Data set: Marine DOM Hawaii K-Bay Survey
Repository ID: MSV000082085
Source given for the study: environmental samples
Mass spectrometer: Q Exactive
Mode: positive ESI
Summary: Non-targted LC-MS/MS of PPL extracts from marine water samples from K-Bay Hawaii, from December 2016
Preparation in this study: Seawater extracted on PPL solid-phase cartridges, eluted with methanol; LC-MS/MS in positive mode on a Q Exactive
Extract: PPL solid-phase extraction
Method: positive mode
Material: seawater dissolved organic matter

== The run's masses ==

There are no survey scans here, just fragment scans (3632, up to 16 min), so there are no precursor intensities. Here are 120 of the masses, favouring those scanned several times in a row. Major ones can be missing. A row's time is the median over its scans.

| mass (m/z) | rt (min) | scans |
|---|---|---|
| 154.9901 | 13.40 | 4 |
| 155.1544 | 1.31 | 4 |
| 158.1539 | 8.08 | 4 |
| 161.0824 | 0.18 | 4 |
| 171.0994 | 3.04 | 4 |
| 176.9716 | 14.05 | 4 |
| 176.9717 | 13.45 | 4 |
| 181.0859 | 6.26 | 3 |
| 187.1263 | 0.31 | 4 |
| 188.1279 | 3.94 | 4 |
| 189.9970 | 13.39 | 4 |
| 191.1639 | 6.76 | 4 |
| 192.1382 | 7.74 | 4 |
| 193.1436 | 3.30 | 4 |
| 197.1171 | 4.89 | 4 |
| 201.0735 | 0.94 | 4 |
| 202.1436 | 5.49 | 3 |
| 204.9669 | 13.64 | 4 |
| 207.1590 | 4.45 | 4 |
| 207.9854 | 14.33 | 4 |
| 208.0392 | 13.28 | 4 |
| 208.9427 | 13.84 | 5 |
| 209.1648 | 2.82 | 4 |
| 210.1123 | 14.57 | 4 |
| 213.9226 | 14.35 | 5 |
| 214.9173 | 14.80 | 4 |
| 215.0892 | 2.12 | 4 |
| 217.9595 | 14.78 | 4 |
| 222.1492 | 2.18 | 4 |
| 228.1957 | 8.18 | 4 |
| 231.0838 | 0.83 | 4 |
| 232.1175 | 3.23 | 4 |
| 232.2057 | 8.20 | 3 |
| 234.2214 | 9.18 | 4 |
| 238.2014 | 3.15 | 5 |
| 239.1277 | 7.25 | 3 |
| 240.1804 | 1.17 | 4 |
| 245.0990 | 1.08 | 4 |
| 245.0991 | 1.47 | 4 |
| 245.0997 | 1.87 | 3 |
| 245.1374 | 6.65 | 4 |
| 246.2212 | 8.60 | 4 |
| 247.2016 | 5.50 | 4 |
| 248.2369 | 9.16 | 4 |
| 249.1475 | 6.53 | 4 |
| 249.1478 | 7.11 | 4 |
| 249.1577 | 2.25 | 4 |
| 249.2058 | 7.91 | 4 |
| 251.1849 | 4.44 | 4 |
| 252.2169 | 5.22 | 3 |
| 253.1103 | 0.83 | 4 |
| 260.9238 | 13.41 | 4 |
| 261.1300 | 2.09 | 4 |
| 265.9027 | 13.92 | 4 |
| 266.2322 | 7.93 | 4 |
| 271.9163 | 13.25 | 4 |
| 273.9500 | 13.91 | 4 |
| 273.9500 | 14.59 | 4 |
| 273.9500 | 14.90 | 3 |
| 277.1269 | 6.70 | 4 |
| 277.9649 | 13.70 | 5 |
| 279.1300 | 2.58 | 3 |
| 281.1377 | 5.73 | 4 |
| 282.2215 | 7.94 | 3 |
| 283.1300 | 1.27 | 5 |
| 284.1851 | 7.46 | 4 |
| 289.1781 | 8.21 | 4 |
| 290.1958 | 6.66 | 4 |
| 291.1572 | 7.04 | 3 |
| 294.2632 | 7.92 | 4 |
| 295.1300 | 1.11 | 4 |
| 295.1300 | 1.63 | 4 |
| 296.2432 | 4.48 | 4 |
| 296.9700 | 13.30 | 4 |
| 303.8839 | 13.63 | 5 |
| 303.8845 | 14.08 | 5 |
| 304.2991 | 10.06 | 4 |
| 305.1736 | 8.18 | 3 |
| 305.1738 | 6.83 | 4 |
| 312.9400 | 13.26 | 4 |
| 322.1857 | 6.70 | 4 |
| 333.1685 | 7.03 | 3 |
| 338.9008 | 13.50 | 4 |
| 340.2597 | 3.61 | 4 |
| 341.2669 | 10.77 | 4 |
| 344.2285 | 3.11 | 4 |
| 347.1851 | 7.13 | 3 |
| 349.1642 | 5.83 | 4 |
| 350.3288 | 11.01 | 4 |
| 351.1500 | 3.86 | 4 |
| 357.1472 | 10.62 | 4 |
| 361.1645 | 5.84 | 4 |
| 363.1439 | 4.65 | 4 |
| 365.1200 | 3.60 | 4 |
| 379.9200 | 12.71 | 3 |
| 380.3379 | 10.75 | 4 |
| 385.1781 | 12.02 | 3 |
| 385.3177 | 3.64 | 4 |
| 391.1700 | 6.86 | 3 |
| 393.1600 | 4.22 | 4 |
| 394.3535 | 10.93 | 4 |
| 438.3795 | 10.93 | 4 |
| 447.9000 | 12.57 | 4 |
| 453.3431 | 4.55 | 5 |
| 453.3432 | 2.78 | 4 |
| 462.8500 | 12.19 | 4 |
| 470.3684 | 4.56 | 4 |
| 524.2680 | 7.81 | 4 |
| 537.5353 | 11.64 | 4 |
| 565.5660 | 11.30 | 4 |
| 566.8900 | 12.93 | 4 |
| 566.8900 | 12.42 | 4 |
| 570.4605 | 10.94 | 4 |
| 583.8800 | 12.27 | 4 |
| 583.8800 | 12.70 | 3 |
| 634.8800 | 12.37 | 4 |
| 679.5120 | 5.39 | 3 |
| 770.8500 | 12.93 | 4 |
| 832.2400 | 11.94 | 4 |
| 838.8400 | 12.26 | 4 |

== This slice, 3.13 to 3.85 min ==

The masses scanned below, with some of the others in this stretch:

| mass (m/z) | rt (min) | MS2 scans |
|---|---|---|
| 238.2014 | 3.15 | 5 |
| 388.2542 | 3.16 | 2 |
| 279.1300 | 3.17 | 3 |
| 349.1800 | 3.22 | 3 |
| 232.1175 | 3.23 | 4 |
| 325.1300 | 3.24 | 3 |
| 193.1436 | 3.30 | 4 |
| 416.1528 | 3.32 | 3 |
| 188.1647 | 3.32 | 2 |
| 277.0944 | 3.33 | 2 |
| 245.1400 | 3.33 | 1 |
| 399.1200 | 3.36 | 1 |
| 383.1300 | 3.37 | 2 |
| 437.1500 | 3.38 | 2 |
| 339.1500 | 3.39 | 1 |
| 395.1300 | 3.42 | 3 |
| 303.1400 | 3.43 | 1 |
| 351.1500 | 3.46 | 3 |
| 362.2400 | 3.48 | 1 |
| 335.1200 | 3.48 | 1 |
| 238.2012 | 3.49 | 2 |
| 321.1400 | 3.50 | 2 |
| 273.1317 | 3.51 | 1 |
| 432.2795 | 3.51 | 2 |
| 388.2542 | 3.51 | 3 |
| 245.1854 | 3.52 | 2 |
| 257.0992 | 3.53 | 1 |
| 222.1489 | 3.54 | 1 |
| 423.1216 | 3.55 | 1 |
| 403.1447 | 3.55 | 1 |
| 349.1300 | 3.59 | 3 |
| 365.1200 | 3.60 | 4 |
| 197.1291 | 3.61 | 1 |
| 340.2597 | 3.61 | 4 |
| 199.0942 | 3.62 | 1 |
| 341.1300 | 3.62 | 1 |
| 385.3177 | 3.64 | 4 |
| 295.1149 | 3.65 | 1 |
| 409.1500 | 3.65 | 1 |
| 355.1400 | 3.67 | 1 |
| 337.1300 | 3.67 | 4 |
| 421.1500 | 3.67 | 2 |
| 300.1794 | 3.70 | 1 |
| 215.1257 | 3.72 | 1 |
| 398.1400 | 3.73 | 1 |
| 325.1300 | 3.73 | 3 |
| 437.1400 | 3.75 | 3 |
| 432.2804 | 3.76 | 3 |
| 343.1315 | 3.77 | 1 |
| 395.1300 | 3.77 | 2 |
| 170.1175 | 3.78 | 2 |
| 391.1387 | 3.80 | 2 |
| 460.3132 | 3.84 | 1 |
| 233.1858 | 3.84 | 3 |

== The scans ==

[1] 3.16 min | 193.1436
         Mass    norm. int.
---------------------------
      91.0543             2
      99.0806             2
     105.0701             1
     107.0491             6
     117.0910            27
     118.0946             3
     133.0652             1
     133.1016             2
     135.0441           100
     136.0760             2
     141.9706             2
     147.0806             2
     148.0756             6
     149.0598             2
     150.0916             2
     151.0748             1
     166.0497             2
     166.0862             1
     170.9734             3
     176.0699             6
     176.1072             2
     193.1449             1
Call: C9H21O4+; most likely C9H20O4 as [M+H]+. No structure assigned. Much of the strong signal is not assigned to this ion.

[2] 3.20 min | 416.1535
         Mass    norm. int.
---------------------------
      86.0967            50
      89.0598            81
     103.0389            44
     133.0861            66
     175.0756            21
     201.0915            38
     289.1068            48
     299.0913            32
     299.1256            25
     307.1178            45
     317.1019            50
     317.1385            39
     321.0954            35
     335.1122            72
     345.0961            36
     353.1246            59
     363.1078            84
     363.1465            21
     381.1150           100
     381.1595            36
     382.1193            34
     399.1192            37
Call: Mass differences fit H2O + NH3 to 381.1150. Small ions: 103.0389 C4H7O3+, 89.0598 C4H9O2+, 86.0967 C5H12N+. Commonly read as 89.0598 (polyethylene glycol unit), 86.0967 (leucine or isoleucine immonium), though other structures fit.

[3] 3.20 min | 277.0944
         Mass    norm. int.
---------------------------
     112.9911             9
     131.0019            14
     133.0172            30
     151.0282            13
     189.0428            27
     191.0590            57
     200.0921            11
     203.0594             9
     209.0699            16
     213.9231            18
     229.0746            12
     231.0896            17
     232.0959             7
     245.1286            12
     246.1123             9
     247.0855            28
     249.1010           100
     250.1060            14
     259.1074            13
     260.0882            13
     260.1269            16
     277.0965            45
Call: Reads as calcium adduct ion (CaC10H21O6+).

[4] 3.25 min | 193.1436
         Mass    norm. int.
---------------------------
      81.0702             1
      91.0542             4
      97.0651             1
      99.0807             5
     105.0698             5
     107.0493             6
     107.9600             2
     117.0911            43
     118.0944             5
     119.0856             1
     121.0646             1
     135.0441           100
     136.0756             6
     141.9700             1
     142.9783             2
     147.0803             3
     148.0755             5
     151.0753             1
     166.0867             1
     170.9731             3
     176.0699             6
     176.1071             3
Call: C9H21O4+; most likely C9H20O4 as [M+H]+. No structure assigned. Much of the strong signal is not assigned to this ion.

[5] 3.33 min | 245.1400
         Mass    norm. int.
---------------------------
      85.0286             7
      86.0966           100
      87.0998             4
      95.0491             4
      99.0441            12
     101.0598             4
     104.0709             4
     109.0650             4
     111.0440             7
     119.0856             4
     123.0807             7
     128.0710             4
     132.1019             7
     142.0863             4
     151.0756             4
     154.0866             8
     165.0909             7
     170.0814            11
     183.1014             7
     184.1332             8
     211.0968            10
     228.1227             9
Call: Formula candidates: C13H17N4O+, score 0.20. Small ions: 86.0966 C5H12N+, 85.0286 C4H5O2+. Commonly read as 86.0966 (leucine or isoleucine immonium), though other structures fit.

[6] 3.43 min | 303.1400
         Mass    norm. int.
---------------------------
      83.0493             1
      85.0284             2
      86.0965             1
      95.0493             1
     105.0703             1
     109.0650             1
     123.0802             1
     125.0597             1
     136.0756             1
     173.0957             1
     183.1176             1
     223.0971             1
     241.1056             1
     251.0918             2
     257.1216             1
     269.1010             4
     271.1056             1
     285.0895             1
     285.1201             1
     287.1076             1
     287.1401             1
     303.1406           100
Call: Small ions: 105.0703 C8H9+, 86.0965 C5H12N+, 85.0284 C4H5O2+. Commonly read as 86.0965 (leucine or isoleucine immonium), though other structures fit.

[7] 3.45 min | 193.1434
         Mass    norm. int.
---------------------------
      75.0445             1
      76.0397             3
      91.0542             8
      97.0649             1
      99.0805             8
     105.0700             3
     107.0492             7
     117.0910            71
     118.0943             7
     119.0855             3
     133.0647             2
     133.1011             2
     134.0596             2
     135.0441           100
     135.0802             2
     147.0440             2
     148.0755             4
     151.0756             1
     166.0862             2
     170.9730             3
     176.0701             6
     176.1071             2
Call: C9H21O4+; most likely C9H20O4 as [M+H]+. No structure assigned. Much of the strong signal is not assigned to this ion.

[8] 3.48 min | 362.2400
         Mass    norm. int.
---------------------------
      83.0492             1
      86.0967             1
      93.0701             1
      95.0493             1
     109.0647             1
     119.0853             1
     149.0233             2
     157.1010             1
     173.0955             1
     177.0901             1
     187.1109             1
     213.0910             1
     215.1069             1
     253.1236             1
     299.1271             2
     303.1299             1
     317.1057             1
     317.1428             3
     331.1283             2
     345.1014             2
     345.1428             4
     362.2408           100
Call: Composition C18H33N3NaO3+; not identified further. Another ion of the same compound would help confirm this.

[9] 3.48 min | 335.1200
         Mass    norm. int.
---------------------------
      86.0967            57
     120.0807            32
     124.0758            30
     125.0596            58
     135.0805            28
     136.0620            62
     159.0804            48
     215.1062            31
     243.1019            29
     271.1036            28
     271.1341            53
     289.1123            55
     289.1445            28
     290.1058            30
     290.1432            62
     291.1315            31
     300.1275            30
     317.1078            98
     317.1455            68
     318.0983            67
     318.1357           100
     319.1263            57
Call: Mass differences fit CO2 to 291.1315, CH2O2 + H2O to 271.1036. Small ions: 120.0807 C8H10N+, 86.0967 C5H12N+. Commonly read as 120.0807 (phenylalanine immonium), 86.0967 (leucine or isoleucine immonium), though other structures fit.

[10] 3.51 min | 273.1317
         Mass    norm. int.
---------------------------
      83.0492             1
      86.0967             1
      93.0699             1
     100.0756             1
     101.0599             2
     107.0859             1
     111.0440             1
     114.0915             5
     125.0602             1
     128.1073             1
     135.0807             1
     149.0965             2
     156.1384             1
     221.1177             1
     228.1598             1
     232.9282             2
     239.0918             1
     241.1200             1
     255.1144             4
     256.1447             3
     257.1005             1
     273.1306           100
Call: Mass differences fit C6H12O6 to 93.0699. Small ions: 107.0859 C8H11+, 93.0699 C7H9+, 86.0967 C5H12N+. Commonly read as 86.0967 (leucine or isoleucine immonium), though other structures fit.

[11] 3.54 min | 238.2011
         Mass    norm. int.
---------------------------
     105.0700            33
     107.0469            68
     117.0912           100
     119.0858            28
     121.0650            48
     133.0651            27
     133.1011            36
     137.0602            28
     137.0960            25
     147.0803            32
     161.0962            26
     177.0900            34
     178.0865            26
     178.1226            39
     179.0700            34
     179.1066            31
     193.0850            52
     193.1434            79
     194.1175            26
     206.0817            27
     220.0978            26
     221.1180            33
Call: Ion formula probably C11H28NO4+. The call may need more than this one scan. Much of the strong signal is not assigned to this ion.

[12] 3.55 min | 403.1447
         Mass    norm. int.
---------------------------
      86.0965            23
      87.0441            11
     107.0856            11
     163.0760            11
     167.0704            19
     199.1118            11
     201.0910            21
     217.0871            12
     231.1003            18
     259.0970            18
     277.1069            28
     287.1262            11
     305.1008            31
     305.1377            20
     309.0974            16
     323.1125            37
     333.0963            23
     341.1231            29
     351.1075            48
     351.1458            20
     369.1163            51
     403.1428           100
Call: Small ions: 107.0856 C8H11+, 87.0441 C4H7O2+, 86.0965 C5H12N+. Commonly read as 86.0965 (leucine or isoleucine immonium), though other structures fit.

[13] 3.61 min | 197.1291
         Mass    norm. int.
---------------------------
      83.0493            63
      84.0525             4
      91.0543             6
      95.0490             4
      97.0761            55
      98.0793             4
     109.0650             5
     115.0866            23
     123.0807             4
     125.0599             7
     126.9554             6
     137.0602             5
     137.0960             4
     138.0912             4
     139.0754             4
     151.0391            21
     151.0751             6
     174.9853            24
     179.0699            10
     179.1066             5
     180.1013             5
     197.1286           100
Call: Ion formula probably C10H17N2O2+.
Peak assignments: 197.1286 precursor | 180.1013 C10H14NO2+ | 151.0751 C9H11O2+ | 139.0754 C8H11O2+ | 138.0912 C8H12NO+ | 137.0960 C9H13O+ | 137.0602 C8H9O2+ | 125.0599 C7H9O2+ | 123.0807 C8H11O+ | 115.0866 C5H11N2O+ | 109.0650 C7H9O+ | 97.0761 C5H9N2+ | 95.0490 C6H7O+ | 91.0543 C7H7+ | 83.0493 C5H7O+

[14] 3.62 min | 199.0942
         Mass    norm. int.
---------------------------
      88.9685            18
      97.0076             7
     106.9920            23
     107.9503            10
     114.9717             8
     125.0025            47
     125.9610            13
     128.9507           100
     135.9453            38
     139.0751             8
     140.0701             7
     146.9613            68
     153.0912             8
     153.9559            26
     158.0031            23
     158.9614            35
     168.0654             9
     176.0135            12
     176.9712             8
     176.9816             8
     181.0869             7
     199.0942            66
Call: Ion formula probably C8H16NaO4+. The call may need more than this one scan. Much of the strong signal is not assigned to this ion.

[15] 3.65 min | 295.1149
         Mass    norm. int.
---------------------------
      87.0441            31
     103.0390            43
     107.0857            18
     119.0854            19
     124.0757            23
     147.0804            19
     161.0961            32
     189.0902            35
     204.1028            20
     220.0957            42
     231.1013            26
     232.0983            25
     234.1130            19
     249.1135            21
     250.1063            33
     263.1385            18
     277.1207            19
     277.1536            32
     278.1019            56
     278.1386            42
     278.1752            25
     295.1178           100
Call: Small ions: 119.0854 C9H11+, 107.0857 C8H11+, 103.0390 C4H7O3+, 87.0441 C4H7O2+.

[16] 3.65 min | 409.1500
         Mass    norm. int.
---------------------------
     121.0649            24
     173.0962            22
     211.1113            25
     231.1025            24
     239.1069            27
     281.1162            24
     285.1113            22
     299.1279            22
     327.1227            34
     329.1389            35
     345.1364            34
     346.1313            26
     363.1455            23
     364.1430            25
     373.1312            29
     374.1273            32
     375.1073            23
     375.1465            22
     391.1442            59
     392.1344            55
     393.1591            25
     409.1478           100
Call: C20H25O9+; most likely C20H24O9 as [M+H]+. No structure assigned. A better scan would help confirm this.
Peak assignments: 409.1478 precursor | 375.1073 C19H19O8+ | 363.1455 C19H23O7+ | 329.1389 C19H21O5+ | 327.1227 C19H19O5+ | 299.1279 C18H19O4+ | 285.1113 C17H17O4+ | 281.1162 C18H17O3+ | 239.1069 C16H15O2+ | 231.1025 C14H15O3+ | 211.1113 C15H15O+ | 173.0962 C12H13O+ | 121.0649 C8H9O+

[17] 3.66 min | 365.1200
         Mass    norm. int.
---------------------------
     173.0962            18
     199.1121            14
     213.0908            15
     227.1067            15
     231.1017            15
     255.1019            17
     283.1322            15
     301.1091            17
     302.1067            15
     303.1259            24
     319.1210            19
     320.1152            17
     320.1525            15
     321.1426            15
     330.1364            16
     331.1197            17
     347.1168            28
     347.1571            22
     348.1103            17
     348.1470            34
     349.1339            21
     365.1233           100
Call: Ion formula probably C16H22NaO8+. A better scan would help confirm this.

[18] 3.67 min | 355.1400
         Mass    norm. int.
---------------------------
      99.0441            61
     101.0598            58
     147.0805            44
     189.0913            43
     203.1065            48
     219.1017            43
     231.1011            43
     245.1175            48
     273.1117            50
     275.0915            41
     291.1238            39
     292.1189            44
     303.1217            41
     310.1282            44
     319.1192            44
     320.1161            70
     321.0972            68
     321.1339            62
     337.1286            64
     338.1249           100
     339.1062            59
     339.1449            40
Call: Reads as metal adduct ion.

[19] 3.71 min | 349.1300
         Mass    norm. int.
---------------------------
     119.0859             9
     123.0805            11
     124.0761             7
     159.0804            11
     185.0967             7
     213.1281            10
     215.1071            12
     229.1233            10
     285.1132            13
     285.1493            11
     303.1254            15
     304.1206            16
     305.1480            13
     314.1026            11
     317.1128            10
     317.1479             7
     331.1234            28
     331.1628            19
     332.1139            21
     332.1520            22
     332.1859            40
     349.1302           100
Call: Mass differences fit CH2O2 to 303.1254, CH2O2 + H2O to 285.1132. Small ions: 119.0859 C9H11+.

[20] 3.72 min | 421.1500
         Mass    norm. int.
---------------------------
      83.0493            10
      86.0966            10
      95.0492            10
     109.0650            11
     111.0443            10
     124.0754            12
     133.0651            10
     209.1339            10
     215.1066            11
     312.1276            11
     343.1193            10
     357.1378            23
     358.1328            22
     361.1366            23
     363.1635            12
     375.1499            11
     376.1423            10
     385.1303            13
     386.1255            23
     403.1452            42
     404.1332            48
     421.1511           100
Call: Mass differences fit 2 H2O to 385.1303. Small ions: 86.0966 C5H12N+. Commonly read as 86.0966 (leucine or isoleucine immonium), though other structures fit.

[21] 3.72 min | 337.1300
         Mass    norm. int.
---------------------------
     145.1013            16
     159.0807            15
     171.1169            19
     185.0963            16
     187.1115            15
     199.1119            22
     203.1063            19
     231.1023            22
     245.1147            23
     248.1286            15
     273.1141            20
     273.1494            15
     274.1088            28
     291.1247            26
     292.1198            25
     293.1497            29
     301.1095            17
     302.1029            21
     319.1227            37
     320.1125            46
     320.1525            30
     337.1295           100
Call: Reads as calcium adduct ion (CaC14H23N3O4+).

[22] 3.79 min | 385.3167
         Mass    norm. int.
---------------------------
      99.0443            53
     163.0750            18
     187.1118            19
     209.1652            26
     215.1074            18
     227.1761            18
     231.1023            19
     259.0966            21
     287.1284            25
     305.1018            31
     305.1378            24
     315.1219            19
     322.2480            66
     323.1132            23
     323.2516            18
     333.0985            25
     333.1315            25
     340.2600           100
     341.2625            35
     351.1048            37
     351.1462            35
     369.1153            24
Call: Mass differences fit C2H7N to 340.2600.

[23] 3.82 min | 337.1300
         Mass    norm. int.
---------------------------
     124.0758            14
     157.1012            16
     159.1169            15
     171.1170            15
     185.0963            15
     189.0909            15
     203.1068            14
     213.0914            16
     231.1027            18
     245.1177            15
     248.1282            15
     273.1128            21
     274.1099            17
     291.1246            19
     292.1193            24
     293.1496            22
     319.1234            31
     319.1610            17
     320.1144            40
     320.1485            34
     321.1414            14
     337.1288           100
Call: Ion formula probably C17H21O7+. The call may need more than this one scan.
Peak assignments: 337.1288 precursor | 291.1246 C16H19O5+ | 273.1128 C16H17O4+ | 245.1177 C15H17O3+ | 231.1027 C14H15O3+ | 213.0914 C14H13O2+ | 203.1068 C13H15O2+ | 189.0909 C12H13O2+ | 185.0963 C13H13O+ | 171.1170 C13H15+ | 159.1169 C12H15+ | 157.1012 C12H13+

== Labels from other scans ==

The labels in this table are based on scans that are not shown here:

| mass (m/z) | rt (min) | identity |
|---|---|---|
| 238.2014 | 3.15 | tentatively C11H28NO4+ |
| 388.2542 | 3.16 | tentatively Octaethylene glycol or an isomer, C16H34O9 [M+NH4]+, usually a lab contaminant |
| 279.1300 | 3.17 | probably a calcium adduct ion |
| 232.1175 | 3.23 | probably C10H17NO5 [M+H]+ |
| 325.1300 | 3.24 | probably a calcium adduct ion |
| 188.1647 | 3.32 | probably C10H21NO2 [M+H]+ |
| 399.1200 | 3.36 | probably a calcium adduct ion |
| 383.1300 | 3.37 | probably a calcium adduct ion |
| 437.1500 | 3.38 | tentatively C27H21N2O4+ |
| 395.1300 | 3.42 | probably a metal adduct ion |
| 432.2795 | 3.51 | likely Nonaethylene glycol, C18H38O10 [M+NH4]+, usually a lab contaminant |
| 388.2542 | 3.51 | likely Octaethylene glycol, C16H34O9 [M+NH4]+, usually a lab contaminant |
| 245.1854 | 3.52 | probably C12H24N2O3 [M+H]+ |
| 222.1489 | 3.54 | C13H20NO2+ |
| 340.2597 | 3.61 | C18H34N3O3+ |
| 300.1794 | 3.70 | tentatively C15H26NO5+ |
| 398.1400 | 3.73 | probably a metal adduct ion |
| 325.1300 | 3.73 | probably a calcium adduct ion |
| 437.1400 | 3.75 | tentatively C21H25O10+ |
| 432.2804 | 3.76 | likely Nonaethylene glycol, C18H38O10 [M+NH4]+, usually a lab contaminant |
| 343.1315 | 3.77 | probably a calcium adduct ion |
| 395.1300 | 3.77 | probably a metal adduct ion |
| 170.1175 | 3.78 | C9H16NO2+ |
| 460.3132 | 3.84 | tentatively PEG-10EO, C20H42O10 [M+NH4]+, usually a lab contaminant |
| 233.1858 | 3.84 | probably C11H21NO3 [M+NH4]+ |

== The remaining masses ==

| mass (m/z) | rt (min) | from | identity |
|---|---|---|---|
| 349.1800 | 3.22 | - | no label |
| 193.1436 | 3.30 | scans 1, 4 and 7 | probably C9H20O4 [M+H]+ (the spectrum may be mixed) |
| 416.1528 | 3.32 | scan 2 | no label |
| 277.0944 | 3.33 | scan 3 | probably a calcium adduct ion |
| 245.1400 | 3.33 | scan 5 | no label |
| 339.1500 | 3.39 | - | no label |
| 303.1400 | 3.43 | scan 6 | no label |
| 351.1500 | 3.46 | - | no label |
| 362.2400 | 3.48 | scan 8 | probably C18H33N3NaO3+ |
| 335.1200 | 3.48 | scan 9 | no label |
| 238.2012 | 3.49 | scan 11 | tentatively C11H28NO4+ (the spectrum may be mixed) |
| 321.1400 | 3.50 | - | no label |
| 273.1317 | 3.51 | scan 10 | no label |
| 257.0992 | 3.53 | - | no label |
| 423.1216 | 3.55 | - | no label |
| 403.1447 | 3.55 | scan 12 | no label |
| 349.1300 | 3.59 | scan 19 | no label |
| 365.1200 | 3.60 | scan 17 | tentatively C16H22NaO8+ |
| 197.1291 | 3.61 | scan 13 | tentatively C10H17N2O2+ |
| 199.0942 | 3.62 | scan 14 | tentatively C8H16NaO4+ (the spectrum may be mixed) |
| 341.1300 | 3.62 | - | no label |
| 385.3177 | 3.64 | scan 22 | no label |
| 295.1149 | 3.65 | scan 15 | no label |
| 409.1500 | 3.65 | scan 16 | probably C20H24O9 [M+H]+ |
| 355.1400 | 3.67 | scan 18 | probably a metal adduct ion |
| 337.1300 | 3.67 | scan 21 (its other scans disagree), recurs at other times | probably a calcium adduct ion (perhaps background, or a peak's tail) |
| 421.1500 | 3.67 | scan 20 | no label |
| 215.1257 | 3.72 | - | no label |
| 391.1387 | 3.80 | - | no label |